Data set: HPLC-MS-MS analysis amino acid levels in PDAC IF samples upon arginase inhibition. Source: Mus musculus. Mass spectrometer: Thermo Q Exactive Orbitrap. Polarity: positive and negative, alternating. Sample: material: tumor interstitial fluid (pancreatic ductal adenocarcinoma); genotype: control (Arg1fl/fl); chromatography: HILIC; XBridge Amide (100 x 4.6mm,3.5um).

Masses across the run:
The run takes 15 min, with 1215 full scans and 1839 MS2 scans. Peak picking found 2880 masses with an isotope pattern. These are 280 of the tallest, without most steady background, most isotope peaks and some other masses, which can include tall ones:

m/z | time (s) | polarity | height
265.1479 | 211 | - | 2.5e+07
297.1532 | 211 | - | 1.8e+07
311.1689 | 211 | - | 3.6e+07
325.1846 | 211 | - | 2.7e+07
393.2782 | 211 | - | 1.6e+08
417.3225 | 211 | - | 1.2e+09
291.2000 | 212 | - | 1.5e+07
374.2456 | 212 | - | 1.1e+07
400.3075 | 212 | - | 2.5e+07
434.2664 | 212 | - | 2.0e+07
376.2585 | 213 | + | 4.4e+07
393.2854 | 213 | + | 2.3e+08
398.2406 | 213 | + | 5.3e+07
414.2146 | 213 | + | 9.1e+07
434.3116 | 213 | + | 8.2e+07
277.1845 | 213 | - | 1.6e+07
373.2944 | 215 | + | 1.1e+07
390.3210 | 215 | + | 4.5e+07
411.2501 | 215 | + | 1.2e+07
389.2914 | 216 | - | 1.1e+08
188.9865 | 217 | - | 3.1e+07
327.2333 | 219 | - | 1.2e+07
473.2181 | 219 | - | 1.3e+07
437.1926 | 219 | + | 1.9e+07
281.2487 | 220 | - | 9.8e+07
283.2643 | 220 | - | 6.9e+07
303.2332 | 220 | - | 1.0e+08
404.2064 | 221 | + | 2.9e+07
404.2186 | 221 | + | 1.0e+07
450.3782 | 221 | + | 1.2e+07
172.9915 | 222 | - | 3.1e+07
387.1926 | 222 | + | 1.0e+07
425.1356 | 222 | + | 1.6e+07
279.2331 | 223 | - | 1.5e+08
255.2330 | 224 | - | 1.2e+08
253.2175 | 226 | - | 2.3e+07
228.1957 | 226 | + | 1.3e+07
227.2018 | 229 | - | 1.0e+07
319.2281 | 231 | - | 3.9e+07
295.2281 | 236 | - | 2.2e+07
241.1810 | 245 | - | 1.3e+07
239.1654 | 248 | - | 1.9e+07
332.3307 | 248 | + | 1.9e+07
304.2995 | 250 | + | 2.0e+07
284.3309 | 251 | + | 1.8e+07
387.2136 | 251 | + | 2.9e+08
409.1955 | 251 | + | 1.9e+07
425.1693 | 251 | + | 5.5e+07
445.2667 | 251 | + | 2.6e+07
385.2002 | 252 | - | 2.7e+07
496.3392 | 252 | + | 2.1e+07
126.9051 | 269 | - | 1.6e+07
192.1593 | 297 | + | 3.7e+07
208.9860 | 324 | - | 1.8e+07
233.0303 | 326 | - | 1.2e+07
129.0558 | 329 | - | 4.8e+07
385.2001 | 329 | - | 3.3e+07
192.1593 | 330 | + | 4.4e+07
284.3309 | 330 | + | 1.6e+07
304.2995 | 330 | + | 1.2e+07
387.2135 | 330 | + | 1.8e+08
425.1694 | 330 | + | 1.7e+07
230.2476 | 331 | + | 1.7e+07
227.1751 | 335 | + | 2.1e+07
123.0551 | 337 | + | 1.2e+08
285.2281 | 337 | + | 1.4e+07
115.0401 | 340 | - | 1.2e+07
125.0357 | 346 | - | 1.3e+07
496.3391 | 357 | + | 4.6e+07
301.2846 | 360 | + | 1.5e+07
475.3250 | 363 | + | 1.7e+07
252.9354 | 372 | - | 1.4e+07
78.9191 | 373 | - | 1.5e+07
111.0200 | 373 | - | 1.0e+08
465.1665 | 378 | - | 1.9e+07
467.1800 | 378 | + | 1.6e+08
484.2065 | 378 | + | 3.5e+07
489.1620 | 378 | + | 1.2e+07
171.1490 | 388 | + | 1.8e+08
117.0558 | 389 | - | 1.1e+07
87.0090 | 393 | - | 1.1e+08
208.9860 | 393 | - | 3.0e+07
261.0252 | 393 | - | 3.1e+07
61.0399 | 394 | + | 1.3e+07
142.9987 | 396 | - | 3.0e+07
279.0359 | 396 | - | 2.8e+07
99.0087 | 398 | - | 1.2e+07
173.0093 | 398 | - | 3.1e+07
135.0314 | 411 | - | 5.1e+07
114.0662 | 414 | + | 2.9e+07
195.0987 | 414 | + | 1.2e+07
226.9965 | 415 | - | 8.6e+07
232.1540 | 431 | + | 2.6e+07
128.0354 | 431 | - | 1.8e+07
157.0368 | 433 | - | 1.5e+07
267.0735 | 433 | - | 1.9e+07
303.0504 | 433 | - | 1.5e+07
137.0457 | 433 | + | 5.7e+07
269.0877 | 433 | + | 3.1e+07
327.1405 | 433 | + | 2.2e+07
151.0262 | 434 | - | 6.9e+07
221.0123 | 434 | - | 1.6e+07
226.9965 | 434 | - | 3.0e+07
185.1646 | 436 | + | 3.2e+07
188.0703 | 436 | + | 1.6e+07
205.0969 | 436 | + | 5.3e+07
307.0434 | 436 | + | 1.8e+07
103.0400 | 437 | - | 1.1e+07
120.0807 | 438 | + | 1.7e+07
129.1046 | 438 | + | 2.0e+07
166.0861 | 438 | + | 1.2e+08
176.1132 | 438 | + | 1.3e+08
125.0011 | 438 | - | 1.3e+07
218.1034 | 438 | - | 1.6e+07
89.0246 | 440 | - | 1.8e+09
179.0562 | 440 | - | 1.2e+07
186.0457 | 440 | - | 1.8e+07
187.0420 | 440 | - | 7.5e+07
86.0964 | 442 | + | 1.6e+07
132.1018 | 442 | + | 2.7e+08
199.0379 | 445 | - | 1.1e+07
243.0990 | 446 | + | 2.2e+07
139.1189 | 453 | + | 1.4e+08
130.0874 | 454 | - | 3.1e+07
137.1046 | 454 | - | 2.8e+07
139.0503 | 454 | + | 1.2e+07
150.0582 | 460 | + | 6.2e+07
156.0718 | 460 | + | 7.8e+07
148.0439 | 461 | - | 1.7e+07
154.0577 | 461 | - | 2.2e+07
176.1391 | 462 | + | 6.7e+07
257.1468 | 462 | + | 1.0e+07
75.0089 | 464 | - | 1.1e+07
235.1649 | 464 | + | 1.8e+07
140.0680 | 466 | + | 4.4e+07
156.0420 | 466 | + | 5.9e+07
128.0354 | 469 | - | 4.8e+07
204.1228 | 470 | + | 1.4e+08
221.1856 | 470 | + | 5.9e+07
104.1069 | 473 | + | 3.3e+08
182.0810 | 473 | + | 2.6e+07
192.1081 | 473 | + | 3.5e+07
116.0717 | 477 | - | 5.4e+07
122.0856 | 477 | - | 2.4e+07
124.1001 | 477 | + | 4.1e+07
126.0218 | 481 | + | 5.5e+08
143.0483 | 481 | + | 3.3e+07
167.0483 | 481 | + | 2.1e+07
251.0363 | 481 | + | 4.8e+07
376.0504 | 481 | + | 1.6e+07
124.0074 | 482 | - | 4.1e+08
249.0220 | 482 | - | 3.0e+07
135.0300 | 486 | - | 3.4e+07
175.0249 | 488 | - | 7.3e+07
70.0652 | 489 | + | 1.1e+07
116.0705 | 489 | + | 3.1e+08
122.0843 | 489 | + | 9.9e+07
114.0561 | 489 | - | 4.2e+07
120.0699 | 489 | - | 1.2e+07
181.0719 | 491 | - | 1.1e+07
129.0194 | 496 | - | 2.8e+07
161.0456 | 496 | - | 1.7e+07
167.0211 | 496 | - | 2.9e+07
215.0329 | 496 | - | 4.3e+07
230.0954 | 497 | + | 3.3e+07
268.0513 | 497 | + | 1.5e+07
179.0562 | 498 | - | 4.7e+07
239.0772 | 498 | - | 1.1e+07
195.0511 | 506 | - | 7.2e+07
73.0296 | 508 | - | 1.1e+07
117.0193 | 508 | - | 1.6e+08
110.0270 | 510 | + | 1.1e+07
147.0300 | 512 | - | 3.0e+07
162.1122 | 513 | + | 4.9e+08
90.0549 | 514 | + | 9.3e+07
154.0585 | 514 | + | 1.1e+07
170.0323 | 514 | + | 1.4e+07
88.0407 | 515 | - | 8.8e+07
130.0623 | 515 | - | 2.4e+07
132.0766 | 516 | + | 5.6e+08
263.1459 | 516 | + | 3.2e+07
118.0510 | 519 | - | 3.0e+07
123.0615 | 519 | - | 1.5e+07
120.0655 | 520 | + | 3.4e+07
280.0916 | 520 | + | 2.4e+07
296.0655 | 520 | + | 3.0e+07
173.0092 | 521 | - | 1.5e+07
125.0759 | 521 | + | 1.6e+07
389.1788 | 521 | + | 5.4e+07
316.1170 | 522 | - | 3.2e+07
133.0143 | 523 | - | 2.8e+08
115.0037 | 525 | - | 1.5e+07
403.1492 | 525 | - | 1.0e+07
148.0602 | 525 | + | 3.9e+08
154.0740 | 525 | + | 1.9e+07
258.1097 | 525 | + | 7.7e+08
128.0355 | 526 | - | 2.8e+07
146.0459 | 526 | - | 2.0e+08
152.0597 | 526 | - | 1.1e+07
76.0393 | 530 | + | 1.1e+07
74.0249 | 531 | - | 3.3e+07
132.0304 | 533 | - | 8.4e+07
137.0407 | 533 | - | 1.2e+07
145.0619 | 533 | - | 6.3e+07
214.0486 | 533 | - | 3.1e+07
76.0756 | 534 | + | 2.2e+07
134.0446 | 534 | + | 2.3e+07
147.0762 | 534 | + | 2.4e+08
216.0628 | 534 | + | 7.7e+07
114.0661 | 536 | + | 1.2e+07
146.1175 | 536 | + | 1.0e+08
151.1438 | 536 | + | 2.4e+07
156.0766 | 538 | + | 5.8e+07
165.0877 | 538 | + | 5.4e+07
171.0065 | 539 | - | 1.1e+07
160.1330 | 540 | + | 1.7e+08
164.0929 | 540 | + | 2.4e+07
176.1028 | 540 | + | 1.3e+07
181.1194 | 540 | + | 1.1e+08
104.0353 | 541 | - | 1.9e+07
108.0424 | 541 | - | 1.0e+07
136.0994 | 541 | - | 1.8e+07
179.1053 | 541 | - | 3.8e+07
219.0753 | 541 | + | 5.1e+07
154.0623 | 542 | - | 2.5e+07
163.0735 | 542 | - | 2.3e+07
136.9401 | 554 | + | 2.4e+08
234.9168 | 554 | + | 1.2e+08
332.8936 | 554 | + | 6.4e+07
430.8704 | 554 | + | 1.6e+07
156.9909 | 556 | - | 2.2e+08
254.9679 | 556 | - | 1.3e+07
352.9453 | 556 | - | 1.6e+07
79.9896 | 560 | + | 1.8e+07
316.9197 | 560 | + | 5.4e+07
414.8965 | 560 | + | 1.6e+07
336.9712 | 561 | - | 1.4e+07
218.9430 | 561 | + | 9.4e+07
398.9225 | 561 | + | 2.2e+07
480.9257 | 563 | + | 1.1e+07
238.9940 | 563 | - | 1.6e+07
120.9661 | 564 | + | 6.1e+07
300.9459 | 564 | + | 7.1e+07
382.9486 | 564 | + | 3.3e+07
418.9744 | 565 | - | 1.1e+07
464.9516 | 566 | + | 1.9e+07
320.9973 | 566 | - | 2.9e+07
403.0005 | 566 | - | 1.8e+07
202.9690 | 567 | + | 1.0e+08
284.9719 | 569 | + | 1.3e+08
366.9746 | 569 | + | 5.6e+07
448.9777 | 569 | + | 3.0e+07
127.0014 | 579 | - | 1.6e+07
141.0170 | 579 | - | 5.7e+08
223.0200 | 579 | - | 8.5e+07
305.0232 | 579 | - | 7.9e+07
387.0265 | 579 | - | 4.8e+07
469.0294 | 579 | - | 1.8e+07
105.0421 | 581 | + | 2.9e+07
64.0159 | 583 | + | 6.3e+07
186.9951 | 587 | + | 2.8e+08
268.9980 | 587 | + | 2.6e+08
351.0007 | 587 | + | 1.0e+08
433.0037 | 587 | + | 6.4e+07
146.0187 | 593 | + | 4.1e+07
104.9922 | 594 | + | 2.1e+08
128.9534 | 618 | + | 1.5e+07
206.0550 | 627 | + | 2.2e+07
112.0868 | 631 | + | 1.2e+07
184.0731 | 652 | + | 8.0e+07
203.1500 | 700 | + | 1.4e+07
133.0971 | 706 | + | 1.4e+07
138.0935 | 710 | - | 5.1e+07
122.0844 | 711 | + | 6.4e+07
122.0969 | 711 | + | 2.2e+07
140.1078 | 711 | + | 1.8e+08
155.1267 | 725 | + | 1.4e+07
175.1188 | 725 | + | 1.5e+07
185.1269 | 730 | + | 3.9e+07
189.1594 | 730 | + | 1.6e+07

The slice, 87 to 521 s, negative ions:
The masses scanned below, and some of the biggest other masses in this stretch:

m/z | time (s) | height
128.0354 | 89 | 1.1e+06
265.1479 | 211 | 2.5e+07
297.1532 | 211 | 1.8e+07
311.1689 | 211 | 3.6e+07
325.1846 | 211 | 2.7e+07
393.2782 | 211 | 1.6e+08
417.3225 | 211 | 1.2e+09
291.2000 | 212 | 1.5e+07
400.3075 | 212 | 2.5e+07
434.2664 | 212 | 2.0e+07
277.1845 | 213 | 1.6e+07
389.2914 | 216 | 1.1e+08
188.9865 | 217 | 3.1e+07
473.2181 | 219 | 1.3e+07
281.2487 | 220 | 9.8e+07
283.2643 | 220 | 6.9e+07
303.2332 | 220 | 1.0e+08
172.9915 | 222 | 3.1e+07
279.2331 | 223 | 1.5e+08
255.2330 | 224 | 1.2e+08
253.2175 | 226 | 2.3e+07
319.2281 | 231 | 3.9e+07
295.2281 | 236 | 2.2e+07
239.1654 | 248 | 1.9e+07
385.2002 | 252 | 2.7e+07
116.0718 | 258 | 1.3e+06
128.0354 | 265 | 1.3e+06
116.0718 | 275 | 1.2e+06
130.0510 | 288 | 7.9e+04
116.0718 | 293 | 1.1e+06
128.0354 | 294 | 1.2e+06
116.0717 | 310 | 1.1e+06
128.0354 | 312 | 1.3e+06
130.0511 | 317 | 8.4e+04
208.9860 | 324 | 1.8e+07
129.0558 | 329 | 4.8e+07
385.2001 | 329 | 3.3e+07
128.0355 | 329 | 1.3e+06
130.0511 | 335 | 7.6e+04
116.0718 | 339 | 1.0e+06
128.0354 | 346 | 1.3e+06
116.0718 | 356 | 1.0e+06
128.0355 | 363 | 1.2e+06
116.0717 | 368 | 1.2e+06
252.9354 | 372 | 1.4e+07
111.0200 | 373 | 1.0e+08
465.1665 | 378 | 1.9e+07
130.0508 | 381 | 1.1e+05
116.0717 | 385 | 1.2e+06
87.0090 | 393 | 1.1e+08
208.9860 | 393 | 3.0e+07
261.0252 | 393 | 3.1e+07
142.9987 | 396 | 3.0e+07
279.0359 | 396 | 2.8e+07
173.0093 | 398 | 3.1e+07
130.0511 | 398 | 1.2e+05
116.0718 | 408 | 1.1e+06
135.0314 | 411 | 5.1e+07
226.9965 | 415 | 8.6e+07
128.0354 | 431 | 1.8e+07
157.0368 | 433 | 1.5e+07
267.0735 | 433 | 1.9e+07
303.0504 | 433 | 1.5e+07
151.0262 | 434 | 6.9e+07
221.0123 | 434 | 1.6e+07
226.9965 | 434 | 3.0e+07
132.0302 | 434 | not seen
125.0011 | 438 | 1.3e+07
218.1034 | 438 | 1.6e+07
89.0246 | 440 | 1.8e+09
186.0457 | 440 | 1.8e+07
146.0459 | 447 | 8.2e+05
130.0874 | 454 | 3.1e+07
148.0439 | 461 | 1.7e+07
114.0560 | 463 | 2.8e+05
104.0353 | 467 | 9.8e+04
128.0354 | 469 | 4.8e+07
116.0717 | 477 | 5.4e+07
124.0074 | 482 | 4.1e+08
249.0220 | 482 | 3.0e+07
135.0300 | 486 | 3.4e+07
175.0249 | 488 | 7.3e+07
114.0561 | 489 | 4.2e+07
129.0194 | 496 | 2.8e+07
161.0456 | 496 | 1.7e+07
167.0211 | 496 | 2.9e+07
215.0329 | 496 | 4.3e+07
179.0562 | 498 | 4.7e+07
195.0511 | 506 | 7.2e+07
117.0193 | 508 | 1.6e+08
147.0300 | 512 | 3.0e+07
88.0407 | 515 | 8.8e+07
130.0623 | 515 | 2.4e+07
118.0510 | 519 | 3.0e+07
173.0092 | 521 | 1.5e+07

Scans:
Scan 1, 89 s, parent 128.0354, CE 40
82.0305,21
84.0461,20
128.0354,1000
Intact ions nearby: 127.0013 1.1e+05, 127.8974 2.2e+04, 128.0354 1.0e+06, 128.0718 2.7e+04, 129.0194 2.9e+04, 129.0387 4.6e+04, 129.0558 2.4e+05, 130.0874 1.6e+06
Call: Composition C5H6NO3-; not identified further. Confidence 1.00. Class: Carboxylic acids and derivatives.
Peak formulas, by exact mass: m/z 128.0354 C5H6NO3- precursor; m/z 84.0461 C4H6NO- loss of CO2; m/z 82.0305 C4H4NO- loss of CH2O2

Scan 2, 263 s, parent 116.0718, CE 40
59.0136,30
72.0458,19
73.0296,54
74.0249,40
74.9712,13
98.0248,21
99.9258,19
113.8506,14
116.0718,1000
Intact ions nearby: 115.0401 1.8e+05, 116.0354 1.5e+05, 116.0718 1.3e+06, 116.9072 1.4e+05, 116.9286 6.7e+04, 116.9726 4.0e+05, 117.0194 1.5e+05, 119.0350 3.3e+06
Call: Composition C5H10NO2-; not identified further. Confidence 1.00. Class: Carboxylic acids and derivatives.
Peak formulas, by exact mass: m/z 116.0718 C5H10NO2- precursor; m/z 74.0249 C2H4NO2- loss of C3H6; m/z 73.0296 C3H5O2- loss of C2H5N; m/z 72.0458 C3H6NO- loss of C2H4O; m/z 59.0136 C2H3O2- loss of C3H7N

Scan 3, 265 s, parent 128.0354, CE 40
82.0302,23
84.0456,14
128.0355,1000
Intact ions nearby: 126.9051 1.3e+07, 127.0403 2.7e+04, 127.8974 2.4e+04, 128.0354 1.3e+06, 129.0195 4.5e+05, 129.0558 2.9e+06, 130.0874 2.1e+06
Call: Composition C5H6NO3-; not identified further. Confidence 1.00. Class: Carboxylic acids and derivatives.
Peak formulas, by exact mass: m/z 128.0355 C5H6NO3- precursor; m/z 84.0456 C4H6NO- loss of CO2; m/z 82.0302 C4H4NO- loss of CH2O2

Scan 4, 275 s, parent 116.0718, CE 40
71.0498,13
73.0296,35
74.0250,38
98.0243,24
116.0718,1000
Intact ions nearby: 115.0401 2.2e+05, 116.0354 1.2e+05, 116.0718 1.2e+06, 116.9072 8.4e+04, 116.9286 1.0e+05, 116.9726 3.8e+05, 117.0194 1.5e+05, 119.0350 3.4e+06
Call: Composition C5H10NO2-; not identified further. Confidence 0.91.
Peak formulas, by exact mass: m/z 116.0718 C5H10NO2- precursor; m/z 74.0250 C2H4NO2- loss of C3H6; m/z 73.0296 C3H5O2- loss of C2H5N; m/z 71.0498 C4H7O- loss of CH3NO

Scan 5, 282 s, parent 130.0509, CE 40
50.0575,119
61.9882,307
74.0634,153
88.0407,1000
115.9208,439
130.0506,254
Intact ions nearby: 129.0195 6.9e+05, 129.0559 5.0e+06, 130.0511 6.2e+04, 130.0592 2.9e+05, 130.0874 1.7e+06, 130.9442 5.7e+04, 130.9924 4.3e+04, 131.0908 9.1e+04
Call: Composition C5H8NO3-; not identified further. Confidence 0.98. Class: Carboxylic acids and derivatives.
Peak formulas, by exact mass: m/z 130.0506 C5H8NO3- precursor; m/z 88.0407 C3H6NO2- loss of C2H2O

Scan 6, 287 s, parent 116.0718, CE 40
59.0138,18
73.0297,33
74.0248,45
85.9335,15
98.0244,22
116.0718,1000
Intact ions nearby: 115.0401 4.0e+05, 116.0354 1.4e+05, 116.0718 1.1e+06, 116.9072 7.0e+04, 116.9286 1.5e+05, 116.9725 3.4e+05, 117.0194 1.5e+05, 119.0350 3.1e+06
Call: Composition C5H10NO2-; not identified further. Confidence 0.98.
Peak formulas, by exact mass: m/z 116.0718 C5H10NO2- precursor; m/z 74.0248 C2H4NO2- loss of C3H6; m/z 73.0297 C3H5O2- loss of C2H5N; m/z 59.0138 C2H3O2- loss of C3H7N

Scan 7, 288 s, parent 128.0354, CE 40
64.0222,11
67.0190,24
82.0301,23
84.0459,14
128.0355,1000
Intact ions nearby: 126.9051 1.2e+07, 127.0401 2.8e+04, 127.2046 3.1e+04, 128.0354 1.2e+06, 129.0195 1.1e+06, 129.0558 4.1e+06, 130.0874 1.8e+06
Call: Composition C5H6NO3-; not identified further. Confidence 0.98.
Peak formulas, by exact mass: m/z 128.0355 C5H6NO3- precursor; m/z 84.0459 C4H6NO- loss of CO2; m/z 82.0301 C4H4NO- loss of CH2O2; m/z 67.0190 C4H3O- loss of CH3NO2

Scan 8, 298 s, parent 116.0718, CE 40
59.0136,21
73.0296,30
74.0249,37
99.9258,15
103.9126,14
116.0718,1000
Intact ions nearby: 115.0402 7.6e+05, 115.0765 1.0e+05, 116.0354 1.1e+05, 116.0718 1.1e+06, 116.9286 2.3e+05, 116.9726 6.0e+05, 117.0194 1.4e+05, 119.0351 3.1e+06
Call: Composition C5H10NO2-; not identified further. Confidence 1.00.
Peak formulas, by exact mass: m/z 116.0718 C5H10NO2- precursor; m/z 74.0249 C2H4NO2- loss of C3H6; m/z 73.0296 C3H5O2- loss of C2H5N; m/z 59.0136 C2H3O2- loss of C3H7N

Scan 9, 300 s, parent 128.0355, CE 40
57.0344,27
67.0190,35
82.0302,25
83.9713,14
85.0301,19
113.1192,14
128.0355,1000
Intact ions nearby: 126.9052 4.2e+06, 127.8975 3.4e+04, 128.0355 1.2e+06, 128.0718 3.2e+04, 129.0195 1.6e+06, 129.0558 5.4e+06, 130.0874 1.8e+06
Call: Composition C5H6NO3-; not identified further. Confidence 1.00.
Peak formulas, by exact mass: m/z 128.0355 C5H6NO3- precursor; m/z 85.0301 C4H5O2- loss of HNCO; m/z 82.0302 C4H4NO- loss of CH2O2; m/z 67.0190 C4H3O- loss of CH3NO2; m/z 57.0344 C3H5O- loss of C2HNO2

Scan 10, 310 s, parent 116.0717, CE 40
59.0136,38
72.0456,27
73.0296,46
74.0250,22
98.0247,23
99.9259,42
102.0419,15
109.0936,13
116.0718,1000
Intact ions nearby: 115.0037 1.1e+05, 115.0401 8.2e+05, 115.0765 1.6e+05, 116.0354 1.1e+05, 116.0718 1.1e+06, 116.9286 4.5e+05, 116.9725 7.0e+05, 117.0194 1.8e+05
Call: Composition C5H10NO2-; not identified further. Confidence 1.00. Class: Carboxylic acids and derivatives.
Peak formulas, by exact mass: m/z 116.0718 C5H10NO2- precursor; m/z 74.0250 C2H4NO2- loss of C3H6; m/z 73.0296 C3H5O2- loss of C2H5N; m/z 72.0456 C3H6NO- loss of C2H4O; m/z 59.0136 C2H3O2- loss of C3H7N

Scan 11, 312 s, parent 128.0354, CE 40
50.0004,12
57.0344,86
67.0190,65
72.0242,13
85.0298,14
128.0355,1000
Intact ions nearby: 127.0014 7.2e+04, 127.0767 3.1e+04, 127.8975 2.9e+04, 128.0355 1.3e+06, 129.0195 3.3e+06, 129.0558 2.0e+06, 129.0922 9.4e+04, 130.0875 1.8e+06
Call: Composition C5H6NO3-; not identified further. Confidence 1.00.
Peak formulas, by exact mass: m/z 128.0355 C5H6NO3- precursor; m/z 85.0298 C4H5O2- loss of HNCO; m/z 67.0190 C4H3O- loss of CH3NO2; m/z 57.0344 C3H5O- loss of C2HNO2

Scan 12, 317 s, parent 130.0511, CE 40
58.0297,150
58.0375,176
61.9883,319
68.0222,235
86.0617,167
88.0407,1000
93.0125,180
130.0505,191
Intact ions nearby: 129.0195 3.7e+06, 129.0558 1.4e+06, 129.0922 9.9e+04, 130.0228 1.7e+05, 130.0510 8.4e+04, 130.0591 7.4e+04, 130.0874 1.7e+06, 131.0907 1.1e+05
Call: Composition C5H8NO3-; not identified further. Confidence 0.98.
Peak formulas, by exact mass: m/z 130.0505 C5H8NO3- precursor; m/z 88.0407 C3H6NO2- loss of C2H2O; m/z 86.0617 C4H8NO- loss of CO2; m/z 58.0297 C2H4NO- loss of C3H4O2

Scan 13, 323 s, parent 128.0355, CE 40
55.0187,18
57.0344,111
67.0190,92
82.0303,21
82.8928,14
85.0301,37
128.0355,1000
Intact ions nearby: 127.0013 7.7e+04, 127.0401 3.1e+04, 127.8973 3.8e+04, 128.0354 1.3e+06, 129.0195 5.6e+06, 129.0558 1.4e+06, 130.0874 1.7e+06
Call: Composition C5H6NO3-; not identified further. Confidence 1.00.
Peak formulas, by exact mass: m/z 128.0355 C5H6NO3- precursor; m/z 85.0301 C4H5O2- loss of HNCO; m/z 82.0303 C4H4NO- loss of CH2O2; m/z 67.0190 C4H3O- loss of CH3NO2; m/z 57.0344 C3H5O- loss of C2HNO2; m/z 55.0187 C3H3O- loss of C2H3NO2

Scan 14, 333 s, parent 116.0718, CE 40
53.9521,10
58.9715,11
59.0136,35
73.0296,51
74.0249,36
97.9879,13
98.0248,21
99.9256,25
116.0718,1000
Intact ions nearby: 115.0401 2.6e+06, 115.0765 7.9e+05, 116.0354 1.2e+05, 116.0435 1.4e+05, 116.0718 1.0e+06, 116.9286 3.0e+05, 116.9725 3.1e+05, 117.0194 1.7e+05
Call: Composition C5H10NO2-; not identified further. Confidence 1.00. Class: Carboxylic acids and derivatives.
Peak formulas, by exact mass: m/z 116.0718 C5H10NO2- precursor; m/z 74.0249 C2H4NO2- loss of C3H6; m/z 73.0296 C3H5O2- loss of C2H5N; m/z 59.0136 C2H3O2- loss of C3H7N

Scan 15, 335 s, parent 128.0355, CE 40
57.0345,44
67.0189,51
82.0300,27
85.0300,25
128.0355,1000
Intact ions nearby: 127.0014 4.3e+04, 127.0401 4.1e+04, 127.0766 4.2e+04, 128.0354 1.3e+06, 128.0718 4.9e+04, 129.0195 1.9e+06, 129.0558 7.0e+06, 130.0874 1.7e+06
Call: Composition C5H6NO3-; not identified further. Confidence 1.00.
Peak formulas, by exact mass: m/z 128.0355 C5H6NO3- precursor; m/z 85.0300 C4H5O2- loss of HNCO; m/z 82.0300 C4H4NO- loss of CH2O2; m/z 67.0189 C4H3O- loss of CH3NO2; m/z 57.0345 C3H5O- loss of C2HNO2

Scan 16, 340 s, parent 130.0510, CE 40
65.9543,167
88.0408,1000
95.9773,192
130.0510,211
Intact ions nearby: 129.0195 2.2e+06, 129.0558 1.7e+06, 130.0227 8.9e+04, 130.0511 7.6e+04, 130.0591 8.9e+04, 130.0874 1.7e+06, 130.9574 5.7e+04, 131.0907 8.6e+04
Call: Composition C5H8NO3-; not identified further. Confidence 0.94.
Peak formulas, by exact mass: m/z 130.0510 C5H8NO3- precursor; m/z 88.0408 C3H6NO2- loss of C2H2O

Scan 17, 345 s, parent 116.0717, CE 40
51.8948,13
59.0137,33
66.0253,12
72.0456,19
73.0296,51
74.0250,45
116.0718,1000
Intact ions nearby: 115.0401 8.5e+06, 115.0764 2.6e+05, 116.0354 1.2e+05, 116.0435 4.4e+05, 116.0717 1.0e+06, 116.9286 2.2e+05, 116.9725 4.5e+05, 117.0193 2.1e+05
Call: Composition C5H10NO2-; not identified further. Confidence 1.00. Class: Carboxylic acids and derivatives.
Peak formulas, by exact mass: m/z 116.0718 C5H10NO2- precursor; m/z 74.0250 C2H4NO2- loss of C3H6; m/z 73.0296 C3H5O2- loss of C2H5N; m/z 72.0456 C3H6NO- loss of C2H4O; m/z 59.0137 C2H3O2- loss of C3H7N

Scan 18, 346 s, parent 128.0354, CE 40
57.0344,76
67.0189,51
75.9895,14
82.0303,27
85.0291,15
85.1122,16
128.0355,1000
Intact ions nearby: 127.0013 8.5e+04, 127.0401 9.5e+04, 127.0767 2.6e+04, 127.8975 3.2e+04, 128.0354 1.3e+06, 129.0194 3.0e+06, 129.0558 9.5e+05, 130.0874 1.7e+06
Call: Composition C5H6NO3-; not identified further. Confidence 1.00.
Peak formulas, by exact mass: m/z 128.0355 C5H6NO3- precursor; m/z 85.0291 C4H5O2- loss of HNCO; m/z 82.0303 C4H4NO- loss of CH2O2; m/z 67.0189 C4H3O- loss of CH3NO2; m/z 57.0344 C3H5O- loss of C2HNO2

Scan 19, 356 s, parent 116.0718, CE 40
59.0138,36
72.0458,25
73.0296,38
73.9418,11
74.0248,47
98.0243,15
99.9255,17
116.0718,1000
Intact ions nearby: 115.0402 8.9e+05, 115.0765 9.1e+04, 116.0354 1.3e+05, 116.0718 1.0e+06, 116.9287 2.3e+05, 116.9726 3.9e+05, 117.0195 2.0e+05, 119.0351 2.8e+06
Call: Composition C5H10NO2-; not identified further. Confidence 1.00.
Peak formulas, by exact mass: m/z 116.0718 C5H10NO2- precursor; m/z 74.0248 C2H4NO2- loss of C3H6; m/z 73.0296 C3H5O2- loss of C2H5N; m/z 72.0458 C3H6NO- loss of C2H4O; m/z 59.0138 C2H3O2- loss of C3H7N

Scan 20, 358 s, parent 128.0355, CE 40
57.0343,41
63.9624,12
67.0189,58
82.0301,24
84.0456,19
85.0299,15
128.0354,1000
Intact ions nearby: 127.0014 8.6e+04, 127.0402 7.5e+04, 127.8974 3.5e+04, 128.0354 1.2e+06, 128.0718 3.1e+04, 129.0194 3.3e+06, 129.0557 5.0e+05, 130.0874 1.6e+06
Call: Composition C5H6NO3-; not identified further. Confidence 1.00.
Peak formulas, by exact mass: m/z 128.0354 C5H6NO3- precursor; m/z 85.0299 C4H5O2- loss of HNCO; m/z 84.0456 C4H6NO- loss of CO2; m/z 82.0301 C4H4NO- loss of CH2O2; m/z 67.0189 C4H3O- loss of CH3NO2; m/z 57.0343 C3H5O- loss of C2HNO2

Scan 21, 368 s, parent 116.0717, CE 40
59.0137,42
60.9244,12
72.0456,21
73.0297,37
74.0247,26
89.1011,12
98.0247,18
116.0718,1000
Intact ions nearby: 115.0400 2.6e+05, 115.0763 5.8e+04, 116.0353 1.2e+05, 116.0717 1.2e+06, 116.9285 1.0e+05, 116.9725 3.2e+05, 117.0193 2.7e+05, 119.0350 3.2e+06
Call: Composition C5H10NO2-; not identified further. Confidence 1.00. Class: Carboxylic acids and derivatives.
Peak formulas, by exact mass: m/z 116.0718 C5H10NO2- precursor; m/z 74.0247 C2H4NO2- loss of C3H6; m/z 73.0297 C3H5O2- loss of C2H5N; m/z 72.0456 C3H6NO- loss of C2H4O; m/z 59.0137 C2H3O2- loss of C3H7N

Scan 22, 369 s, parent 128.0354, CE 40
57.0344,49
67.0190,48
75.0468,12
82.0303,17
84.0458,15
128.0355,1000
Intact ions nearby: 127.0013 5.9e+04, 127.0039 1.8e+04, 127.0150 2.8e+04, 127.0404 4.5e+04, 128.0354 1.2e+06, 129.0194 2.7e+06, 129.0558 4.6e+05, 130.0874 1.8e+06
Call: Composition C5H6NO3-; not identified further. Confidence 1.00. Class: Carboxylic acids and derivatives.
Peak formulas, by exact mass: m/z 128.0355 C5H6NO3- precursor; m/z 84.0458 C4H6NO- loss of CO2; m/z 82.0303 C4H4NO- loss of CH2O2; m/z 67.0190 C4H3O- loss of CH3NO2; m/z 57.0344 C3H5O- loss of C2HNO2

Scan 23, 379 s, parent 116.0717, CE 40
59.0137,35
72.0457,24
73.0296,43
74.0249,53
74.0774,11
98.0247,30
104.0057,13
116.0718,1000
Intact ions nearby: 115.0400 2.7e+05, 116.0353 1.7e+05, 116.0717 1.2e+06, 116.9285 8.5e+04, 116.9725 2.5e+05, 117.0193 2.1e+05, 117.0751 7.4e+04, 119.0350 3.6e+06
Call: Composition C5H10NO2-; not identified further. Confidence 1.00. Class: Carboxylic acids and derivatives.
Peak formulas, by exact mass: m/z 116.0718 C5H10NO2- precursor; m/z 74.0249 C2H4NO2- loss of C3H6; m/z 73.0296 C3H5O2- loss of C2H5N; m/z 72.0457 C3H6NO- loss of C2H4O; m/z 59.0137 C2H3O2- loss of C3H7N

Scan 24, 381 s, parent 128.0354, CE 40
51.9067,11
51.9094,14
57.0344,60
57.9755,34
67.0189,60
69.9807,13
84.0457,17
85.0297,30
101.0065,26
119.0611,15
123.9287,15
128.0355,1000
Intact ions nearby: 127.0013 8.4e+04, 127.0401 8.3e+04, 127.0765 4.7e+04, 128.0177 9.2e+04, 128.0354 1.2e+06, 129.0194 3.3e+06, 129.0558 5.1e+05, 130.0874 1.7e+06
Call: Composition C5H6NO3-; not identified further. Confidence 0.95.
Peak formulas, by exact mass: m/z 128.0355 C5H6NO3- precursor; m/z 85.0297 C4H5O2- loss of HNCO; m/z 84.0457 C4H6NO- loss of CO2; m/z 67.0189 C4H3O- loss of CH3NO2; m/z 57.0344 C3H5O- loss of C2HNO2

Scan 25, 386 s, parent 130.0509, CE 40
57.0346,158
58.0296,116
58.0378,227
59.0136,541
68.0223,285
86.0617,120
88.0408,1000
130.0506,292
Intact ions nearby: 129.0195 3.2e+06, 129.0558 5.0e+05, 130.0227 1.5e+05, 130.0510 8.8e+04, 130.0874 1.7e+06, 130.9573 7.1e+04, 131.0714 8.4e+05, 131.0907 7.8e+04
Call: Composition C5H8NO3-; not identified further. Confidence 1.00. Class: Carboxylic acids and derivatives.
Peak formulas, by exact mass: m/z 130.0506 C5H8NO3- precursor; m/z 88.0408 C3H6NO2- loss of C2H2O; m/z 86.0617 C4H8NO- loss of CO2; m/z 59.0136 C2H3O2- loss of C3H5NO; m/z 58.0296 C2H4NO- loss of C3H4O2; m/z 57.0346 C3H5O- loss of C2H3NO2

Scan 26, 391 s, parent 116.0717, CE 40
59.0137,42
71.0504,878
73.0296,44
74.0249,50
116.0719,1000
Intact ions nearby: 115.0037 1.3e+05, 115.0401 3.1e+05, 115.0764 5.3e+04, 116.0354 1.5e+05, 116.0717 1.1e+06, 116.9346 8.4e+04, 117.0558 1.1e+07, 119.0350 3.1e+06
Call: Composition C5H10NO2-; not identified further. Confidence 1.00.
Peak formulas, by exact mass: m/z 116.0719 C5H10NO2- precursor; m/z 74.0249 C2H4NO2- loss of C3H6; m/z 73.0296 C3H5O2- loss of C2H5N; m/z 71.0504 C4H7O- loss of CH3NO; m/z 59.0137 C2H3O2- loss of C3H7N

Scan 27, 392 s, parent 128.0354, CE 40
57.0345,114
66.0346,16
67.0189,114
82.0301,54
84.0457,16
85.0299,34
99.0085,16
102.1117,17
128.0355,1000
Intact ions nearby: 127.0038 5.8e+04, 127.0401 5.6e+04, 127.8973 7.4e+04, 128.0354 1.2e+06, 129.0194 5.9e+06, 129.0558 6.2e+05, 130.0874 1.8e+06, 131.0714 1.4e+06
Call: Composition C5H6NO3-; not identified further. Confidence 1.00. Class: Carboxylic acids and derivatives.
Peak formulas, by exact mass: m/z 128.0355 C5H6NO3- precursor; m/z 99.0085 C4H3O3- loss of CH3N; m/z 85.0299 C4H5O2- loss of HNCO; m/z 84.0457 C4H6NO- loss of CO2; m/z 82.0301 C4H4NO- loss of CH2O2; m/z 67.0189 C4H3O- loss of CH3NO2; m/z 66.0346 C4H4N- loss of CH2O3; m/z 57.0345 C3H5O- loss of C2HNO2

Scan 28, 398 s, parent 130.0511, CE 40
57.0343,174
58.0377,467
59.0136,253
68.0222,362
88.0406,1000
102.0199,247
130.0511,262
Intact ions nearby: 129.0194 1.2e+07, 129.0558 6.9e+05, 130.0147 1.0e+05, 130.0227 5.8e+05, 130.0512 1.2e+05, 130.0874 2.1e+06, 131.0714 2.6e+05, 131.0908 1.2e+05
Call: Composition C5H8NO3-; not identified further. Confidence 1.00. Class: Carboxylic acids and derivatives.
Peak formulas, by exact mass: m/z 130.0511 C5H8NO3- precursor; m/z 102.0199 C3H4NO3- loss of C2H4; m/z 88.0406 C3H6NO2- loss of C2H2O; m/z 59.0136 C2H3O2- loss of C3H5NO; m/z 57.0343 C3H5O- loss of C2H3NO2

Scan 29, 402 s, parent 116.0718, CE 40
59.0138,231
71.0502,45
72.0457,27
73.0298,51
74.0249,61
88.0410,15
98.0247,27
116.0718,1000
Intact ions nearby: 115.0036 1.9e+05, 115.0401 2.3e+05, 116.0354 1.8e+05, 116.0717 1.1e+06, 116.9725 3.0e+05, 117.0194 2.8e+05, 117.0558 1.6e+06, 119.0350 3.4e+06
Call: Composition C5H10NO2-; not identified further. Confidence 1.00. Class: Carboxylic acids and derivatives.
Peak formulas, by exact mass: m/z 116.0718 C5H10NO2- precursor; m/z 88.0410 C3H6NO2- loss of C2H4; m/z 74.0249 C2H4NO2- loss of C3H6; m/z 73.0298 C3H5O2- loss of C2H5N; m/z 72.0457 C3H6NO- loss of C2H4O; m/z 71.0502 C4H7O- loss of CH3NO; m/z 59.0138 C2H3O2- loss of C3H7N

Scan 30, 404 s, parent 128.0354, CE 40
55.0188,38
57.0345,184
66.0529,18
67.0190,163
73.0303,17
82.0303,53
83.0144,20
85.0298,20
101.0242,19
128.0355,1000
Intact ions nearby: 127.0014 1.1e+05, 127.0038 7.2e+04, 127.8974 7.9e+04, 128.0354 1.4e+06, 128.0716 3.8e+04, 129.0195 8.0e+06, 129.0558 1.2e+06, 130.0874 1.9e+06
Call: Composition C5H6NO3-; not identified further. Confidence 1.00.
Peak formulas, by exact mass: m/z 128.0355 C5H6NO3- precursor; m/z 101.0242 C4H5O3- loss of HCN; m/z 85.0298 C4H5O2- loss of HNCO; m/z 83.0144 C4H3O2- loss of CH3NO; m/z 82.0303 C4H4NO- loss of CH2O2; m/z 73.0303 C3H5O2- loss of C2HNO; m/z 67.0190 C4H3O- loss of CH3NO2; m/z 57.0345 C3H5O- loss of C2HNO2; m/z 55.0188 C3H3O- loss of C2H3NO2

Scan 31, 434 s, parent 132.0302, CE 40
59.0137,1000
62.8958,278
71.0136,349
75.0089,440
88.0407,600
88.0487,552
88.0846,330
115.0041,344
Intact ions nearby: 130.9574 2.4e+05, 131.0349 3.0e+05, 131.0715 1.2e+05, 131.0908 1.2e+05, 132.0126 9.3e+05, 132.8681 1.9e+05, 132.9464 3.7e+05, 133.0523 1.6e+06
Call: Composition C4H6NO4-; not identified further. Confidence 1.00.
Peak formulas, by exact mass: m/z 115.0041 C4H3O4- loss of NH3; m/z 88.0407 C3H6NO2- loss of CO2; m/z 75.0089 C2H3O3- loss of C2H3NO; m/z 71.0136 C3H3O2- loss of CH3NO2; m/z 59.0137 C2H3O2- loss of C2H3NO2

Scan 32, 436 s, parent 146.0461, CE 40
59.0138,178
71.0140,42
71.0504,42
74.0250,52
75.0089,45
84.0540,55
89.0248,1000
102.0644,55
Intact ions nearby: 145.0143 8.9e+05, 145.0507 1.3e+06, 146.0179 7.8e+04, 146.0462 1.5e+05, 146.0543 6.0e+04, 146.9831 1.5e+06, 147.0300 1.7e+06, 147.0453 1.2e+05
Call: Likely formula C5H9NO4 ([M-H]-, ion C5H8NO4-). Confidence 0.97. Class: Carboxylic acids and derivatives.
Peak formulas, by exact mass: m/z 89.0248 C3H5O3- loss of C2H3NO; m/z 75.0089 C2H3O3- loss of C3H5NO; m/z 74.0250 C2H4NO2- loss of C3H4O2; m/z 71.0504 C4H7O- loss of CHNO3; m/z 71.0140 C3H3O2- loss of C2H5NO2; m/z 59.0138 C2H3O2- loss of C3H5NO2

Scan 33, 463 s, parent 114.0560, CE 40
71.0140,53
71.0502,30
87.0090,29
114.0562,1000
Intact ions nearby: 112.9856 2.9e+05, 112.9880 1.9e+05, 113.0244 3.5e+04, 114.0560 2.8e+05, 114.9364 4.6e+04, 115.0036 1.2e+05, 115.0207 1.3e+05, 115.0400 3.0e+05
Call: Likely formula C5H9NO2 ([M-H]-, ion C5H8NO2-). Confidence 0.95. Class: Carboxylic acids and derivatives.
Structure candidates for C5H9NO2 [M-H]-, most likely first: 3-aminocyclobutane-1-carboxylic acid, NC1CC(C(=O)O)C1 0.16; 4-methylazetidine-2-carboxylic acid, CC1CC(C(=O)O)N1 0.06; not listed 0.78
Peak formulas, by exact mass: m/z 114.0562 C5H8NO2- precursor; m/z 71.0502 C4H7O- loss of HNCO; m/z 71.0140 C3H3O2- loss of C2H5N

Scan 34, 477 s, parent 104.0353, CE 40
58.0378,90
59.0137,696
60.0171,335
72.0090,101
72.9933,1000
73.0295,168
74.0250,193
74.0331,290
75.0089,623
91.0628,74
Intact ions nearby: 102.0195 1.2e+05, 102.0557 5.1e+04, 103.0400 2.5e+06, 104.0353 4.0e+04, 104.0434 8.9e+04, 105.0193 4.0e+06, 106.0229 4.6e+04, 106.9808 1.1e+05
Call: Likely formula C3H7NO3 ([M-H]-, ion C3H6NO3-). Confidence 0.98.
Peak formulas, by exact mass: m/z 75.0089 C2H3O3- loss of CH3N; m/z 74.0250 C2H4NO2- loss of CH2O; m/z 72.9933 C2HO3- loss of CH5N; m/z 72.0090 C2H2NO2- loss of CH4O; m/z 59.0137 C2H3O2- loss of CH3NO

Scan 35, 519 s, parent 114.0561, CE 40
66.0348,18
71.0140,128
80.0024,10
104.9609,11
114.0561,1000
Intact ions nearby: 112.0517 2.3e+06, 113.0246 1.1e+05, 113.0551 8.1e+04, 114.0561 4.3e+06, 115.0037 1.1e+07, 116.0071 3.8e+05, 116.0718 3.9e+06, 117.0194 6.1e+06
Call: Likely formula C5H9NO2 ([M-H]-, ion C5H8NO2-). Confidence 0.85.
Peak formulas, by exact mass: m/z 114.0561 C5H8NO2- precursor; m/z 71.0140 C3H3O2- loss of C2H5N; m/z 66.0348 C4H4N- loss of CH4O2

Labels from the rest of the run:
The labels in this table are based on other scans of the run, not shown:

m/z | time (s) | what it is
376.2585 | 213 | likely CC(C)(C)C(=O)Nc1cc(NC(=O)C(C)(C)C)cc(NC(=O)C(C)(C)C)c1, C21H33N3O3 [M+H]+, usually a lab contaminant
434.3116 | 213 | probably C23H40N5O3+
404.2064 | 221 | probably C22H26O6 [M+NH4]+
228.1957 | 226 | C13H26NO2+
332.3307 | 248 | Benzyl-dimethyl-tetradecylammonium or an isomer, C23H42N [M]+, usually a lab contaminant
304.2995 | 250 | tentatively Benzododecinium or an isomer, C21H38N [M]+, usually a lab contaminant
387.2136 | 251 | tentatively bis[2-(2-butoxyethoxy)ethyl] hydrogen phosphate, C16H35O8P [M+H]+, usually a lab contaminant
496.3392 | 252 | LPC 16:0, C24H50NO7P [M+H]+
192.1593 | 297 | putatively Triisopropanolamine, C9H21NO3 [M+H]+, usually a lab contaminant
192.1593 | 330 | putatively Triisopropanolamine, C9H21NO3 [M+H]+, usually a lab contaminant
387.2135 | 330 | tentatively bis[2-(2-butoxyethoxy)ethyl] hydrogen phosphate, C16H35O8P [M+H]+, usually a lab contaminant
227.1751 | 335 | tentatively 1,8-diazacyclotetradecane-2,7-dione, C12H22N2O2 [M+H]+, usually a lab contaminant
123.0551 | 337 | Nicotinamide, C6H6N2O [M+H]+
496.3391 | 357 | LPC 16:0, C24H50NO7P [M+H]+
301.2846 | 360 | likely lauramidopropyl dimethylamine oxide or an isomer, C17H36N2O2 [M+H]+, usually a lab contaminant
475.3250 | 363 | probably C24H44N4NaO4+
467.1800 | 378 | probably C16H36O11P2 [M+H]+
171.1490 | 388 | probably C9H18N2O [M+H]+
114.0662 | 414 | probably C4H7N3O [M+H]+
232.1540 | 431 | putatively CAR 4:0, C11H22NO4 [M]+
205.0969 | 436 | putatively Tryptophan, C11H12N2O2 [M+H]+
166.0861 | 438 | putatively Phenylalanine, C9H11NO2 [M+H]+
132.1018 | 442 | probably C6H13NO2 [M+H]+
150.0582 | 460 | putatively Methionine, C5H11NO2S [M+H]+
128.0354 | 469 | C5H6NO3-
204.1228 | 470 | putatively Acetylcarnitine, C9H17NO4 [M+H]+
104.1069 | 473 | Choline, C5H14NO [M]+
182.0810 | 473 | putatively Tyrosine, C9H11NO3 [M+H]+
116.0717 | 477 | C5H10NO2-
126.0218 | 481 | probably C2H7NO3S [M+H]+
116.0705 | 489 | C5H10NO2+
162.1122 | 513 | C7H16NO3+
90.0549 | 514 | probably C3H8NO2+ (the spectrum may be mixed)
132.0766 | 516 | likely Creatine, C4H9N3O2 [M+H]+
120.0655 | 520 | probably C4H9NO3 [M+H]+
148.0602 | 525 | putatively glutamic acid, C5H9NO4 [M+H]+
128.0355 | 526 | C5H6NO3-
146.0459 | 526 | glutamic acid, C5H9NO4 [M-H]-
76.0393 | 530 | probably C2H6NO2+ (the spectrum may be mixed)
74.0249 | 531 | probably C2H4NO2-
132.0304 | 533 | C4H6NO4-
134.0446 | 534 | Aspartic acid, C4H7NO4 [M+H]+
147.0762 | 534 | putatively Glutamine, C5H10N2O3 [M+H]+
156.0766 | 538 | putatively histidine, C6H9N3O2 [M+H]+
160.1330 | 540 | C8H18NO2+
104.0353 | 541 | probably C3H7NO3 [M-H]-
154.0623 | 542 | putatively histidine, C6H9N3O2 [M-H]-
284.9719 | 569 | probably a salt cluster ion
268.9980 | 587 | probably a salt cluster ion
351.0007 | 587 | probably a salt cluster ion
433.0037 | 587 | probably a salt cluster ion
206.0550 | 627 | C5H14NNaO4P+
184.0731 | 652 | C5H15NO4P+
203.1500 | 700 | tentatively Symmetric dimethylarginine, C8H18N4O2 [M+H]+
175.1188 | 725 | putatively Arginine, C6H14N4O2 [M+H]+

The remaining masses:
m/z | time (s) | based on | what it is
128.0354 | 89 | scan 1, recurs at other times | C5H6NO3- (perhaps background, or a peak's tail)
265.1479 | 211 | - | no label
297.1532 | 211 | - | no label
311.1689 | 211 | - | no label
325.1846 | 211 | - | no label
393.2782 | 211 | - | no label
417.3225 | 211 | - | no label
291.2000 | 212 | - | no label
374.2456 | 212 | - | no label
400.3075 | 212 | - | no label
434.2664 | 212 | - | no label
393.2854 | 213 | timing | probably [M+NH4]+ of the molecule that gives 376.2585 (C21H33N3O3), usually a lab contaminant
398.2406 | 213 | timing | probably [M+Na]+ of the molecule that gives 376.2585 (C21H33N3O3), usually a lab contaminant
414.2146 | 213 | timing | probably [M+K]+ of the molecule that gives 376.2585 (C21H33N3O3), usually a lab contaminant
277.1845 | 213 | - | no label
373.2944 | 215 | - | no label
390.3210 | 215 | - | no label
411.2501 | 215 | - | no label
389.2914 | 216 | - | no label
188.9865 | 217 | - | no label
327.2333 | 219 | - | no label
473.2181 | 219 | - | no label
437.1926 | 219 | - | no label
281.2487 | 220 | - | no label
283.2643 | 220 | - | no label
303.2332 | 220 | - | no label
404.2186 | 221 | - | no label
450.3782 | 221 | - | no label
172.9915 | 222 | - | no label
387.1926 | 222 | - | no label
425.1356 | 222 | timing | probably [M+K]+ of the molecule that gives 404.2064 (C22H26O6)
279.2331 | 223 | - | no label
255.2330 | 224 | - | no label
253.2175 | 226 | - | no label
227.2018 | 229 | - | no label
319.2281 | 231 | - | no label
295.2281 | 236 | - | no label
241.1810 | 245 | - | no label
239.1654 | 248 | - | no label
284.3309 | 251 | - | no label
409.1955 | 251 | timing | probably [M+Na]+ of the molecule that gives 387.2136 (C16H35O8P), usually a lab contaminant
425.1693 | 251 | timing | probably [M+K]+ of the molecule that gives 387.2136 (C16H35O8P), usually a lab contaminant
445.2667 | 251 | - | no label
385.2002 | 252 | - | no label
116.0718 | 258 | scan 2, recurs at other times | C5H10NO2- (perhaps background, or a peak's tail)
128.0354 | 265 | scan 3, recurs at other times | C5H6NO3- (perhaps background, or a peak's tail)
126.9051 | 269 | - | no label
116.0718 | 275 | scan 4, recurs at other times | C5H10NO2- (perhaps background, or a peak's tail)
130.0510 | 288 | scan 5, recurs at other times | C5H8NO3- (perhaps background, or a peak's tail)
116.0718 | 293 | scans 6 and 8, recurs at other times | C5H10NO2- (perhaps background, or a peak's tail)
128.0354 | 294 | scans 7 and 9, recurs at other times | C5H6NO3- (perhaps background, or a peak's tail)
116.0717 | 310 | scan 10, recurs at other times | C5H10NO2- (perhaps background, or a peak's tail)
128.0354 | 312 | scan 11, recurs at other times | C5H6NO3- (perhaps background, or a peak's tail)
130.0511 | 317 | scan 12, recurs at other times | C5H8NO3- (perhaps background, or a peak's tail)
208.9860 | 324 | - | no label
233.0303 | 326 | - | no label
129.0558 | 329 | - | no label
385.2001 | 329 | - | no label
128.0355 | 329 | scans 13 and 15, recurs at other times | C5H6NO3- (perhaps background, or a peak's tail)
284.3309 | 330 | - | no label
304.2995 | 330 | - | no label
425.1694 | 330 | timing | probably [M+K]+ of the molecule that gives 387.2135 (C16H35O8P), usually a lab contaminant
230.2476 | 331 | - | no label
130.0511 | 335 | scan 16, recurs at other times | C5H8NO3- (perhaps background, or a peak's tail)
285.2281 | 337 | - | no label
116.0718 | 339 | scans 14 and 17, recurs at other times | C5H10NO2- (perhaps background, or a peak's tail)
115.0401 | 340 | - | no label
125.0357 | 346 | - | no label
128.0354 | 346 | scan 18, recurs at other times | C5H6NO3- (perhaps background, or a peak's tail)
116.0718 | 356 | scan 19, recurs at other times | C5H10NO2- (perhaps background, or a peak's tail)
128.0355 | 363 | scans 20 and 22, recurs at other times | C5H6NO3- (perhaps background, or a peak's tail)
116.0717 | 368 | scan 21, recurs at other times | C5H10NO2- (perhaps background, or a peak's tail)
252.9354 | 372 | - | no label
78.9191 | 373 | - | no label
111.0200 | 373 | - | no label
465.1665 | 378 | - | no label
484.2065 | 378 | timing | probably [M+NH4]+ of the molecule that gives 467.1800 (C16H36O11P2)
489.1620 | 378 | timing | probably [M+Na]+ of the molecule that gives 467.1800 (C16H36O11P2)
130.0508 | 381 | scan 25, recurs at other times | C5H8NO3- (perhaps background, or a peak's tail)
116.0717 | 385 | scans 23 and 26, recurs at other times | C5H10NO2- (perhaps background, or a peak's tail)
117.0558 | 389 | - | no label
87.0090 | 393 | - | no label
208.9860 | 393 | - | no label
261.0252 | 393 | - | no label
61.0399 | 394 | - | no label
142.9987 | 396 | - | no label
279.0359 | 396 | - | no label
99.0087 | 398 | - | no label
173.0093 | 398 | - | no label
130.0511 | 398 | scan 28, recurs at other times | C5H8NO3- (perhaps background, or a peak's tail)
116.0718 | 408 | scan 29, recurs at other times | C5H10NO2- (perhaps background, or a peak's tail)
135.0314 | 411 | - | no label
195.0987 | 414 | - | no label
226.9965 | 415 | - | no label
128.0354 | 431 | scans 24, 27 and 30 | C5H6NO3-
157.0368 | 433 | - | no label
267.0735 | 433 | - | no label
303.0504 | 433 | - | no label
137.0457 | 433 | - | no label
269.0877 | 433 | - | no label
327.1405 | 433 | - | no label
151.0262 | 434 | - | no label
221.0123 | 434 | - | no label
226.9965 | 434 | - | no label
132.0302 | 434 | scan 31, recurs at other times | C4H6NO4- (not in the survey scan, so doubtful) (perhaps background, or a peak's tail)
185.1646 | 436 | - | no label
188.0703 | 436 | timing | probably [M+H-NH3]+ of the molecule that gives 205.0969 (putatively Tryptophan)
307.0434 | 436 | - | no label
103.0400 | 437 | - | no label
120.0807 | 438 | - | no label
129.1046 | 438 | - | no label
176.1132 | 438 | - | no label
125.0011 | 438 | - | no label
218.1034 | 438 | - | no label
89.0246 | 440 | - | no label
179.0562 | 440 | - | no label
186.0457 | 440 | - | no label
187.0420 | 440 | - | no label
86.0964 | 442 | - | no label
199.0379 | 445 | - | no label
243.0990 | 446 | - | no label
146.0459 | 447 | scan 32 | probably C5H9NO4 [M-H]-
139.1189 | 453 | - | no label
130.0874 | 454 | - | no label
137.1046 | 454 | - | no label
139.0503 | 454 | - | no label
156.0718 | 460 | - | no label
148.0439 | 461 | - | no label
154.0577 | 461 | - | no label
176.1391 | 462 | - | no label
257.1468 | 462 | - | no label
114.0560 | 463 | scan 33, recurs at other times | probably C5H9NO2 [M-H]- (perhaps background, or a peak's tail)
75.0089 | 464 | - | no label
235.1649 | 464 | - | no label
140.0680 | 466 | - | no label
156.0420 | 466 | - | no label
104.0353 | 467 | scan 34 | probably C3H7NO3 [M-H]-
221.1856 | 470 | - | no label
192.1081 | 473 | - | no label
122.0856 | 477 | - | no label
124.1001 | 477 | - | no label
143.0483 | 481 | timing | probably [M+NH4]+ of the molecule that gives 126.0218 (C2H7NO3S)
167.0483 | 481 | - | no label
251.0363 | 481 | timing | probably [2M+H]+ of the molecule that gives 126.0218 (C2H7NO3S)
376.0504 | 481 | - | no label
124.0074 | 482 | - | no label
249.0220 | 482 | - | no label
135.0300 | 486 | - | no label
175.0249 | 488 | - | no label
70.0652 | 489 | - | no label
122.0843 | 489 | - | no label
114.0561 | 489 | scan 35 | probably C5H9NO2 [M-H]-
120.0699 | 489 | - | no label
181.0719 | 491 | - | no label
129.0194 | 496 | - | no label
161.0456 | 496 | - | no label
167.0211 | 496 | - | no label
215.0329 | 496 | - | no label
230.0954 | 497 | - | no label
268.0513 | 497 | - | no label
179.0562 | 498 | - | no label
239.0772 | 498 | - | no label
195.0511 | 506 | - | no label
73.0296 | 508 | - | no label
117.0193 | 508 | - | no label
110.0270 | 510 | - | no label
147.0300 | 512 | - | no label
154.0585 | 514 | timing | probably [M+Na]+ of the molecule that gives 132.0766 (likely Creatine)
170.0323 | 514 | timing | probably [M+K]+ of the molecule that gives 132.0766 (likely Creatine)
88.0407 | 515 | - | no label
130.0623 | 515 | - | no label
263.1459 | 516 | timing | probably [2M+H]+ of the molecule that gives 132.0766 (likely Creatine)
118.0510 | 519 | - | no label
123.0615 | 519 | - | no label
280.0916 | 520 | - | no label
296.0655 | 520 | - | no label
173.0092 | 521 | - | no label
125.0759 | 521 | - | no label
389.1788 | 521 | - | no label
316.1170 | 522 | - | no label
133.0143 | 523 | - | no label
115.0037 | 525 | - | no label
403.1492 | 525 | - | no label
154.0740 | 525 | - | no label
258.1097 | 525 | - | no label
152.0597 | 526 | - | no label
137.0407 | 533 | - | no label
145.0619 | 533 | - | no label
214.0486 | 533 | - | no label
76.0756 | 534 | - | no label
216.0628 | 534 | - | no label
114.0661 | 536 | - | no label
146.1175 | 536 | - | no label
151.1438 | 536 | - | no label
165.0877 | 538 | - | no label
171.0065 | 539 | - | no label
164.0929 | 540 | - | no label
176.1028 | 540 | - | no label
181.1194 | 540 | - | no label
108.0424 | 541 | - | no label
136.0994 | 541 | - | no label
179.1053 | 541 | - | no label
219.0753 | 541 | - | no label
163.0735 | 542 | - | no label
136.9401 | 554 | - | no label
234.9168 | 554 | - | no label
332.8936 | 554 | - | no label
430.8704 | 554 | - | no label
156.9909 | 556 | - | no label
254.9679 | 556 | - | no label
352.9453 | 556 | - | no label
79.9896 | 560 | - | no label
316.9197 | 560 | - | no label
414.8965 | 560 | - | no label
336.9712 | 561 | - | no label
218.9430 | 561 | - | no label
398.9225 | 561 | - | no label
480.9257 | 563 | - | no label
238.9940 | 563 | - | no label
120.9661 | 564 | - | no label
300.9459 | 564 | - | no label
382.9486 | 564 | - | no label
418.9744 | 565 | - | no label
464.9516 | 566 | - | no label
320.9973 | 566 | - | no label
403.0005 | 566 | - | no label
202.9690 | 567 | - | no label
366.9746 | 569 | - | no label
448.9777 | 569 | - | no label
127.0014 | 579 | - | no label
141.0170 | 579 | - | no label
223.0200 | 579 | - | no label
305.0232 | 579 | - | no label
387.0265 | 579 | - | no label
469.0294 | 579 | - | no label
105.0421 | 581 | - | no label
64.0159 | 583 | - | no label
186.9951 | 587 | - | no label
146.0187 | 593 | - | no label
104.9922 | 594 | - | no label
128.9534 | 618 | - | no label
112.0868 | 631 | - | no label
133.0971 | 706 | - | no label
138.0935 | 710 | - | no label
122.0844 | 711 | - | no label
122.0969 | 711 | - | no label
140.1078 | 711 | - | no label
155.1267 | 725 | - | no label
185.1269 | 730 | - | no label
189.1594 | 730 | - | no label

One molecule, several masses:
- At 213 s, 4 masses probably come from one molecule, likely CC(C)(C)C(=O)Nc1cc(NC(=O)C(C)(C)C)cc(NC(=O)C(C)(C)C)c1 (C21H33N3O3), usually a lab contaminant: 376.2585 [M+H]+, 398.2406 [M+Na]+, 393.2854 [M+NH4]+ and 414.2146 [M+K]+.
- At 221 s, 2 masses probably come from one molecule, C22H26O6: 404.2064 [M+NH4]+ and 425.1356 [M+K]+.
- At 251 s, 3 masses probably come from one molecule, tentatively bis[2-(2-butoxyethoxy)ethyl] hydrogen phosphate (C16H35O8P), usually a lab contaminant: 387.2136 [M+H]+, 409.1955 [M+Na]+ and 425.1693 [M+K]+.
- At 330 s, 2 masses probably come from one molecule, tentatively bis[2-(2-butoxyethoxy)ethyl] hydrogen phosphate (C16H35O8P), usually a lab contaminant: 387.2135 [M+H]+ and 425.1694 [M+K]+.
- At 378 s, 3 masses probably come from one molecule, C16H36O11P2: 467.1800 [M+H]+, 489.1620 [M+Na]+ and 484.2065 [M+NH4]+.
- At 436 s, 2 masses probably come from one molecule, putatively Tryptophan (C11H12N2O2): 205.0969 [M+H]+ and 188.0703 [M+H-NH3]+.
- At 481 s, 3 masses probably come from one molecule, C2H7NO3S: 126.0218 [M+H]+, 143.0483 [M+NH4]+ and 251.0363 [2M+H]+.
- At 516 s, 4 masses probably come from one molecule, likely Creatine (C4H9N3O2): 132.0766 [M+H]+, 154.0585 [M+Na]+, 170.0323 [M+K]+ and 263.1459 [2M+H]+.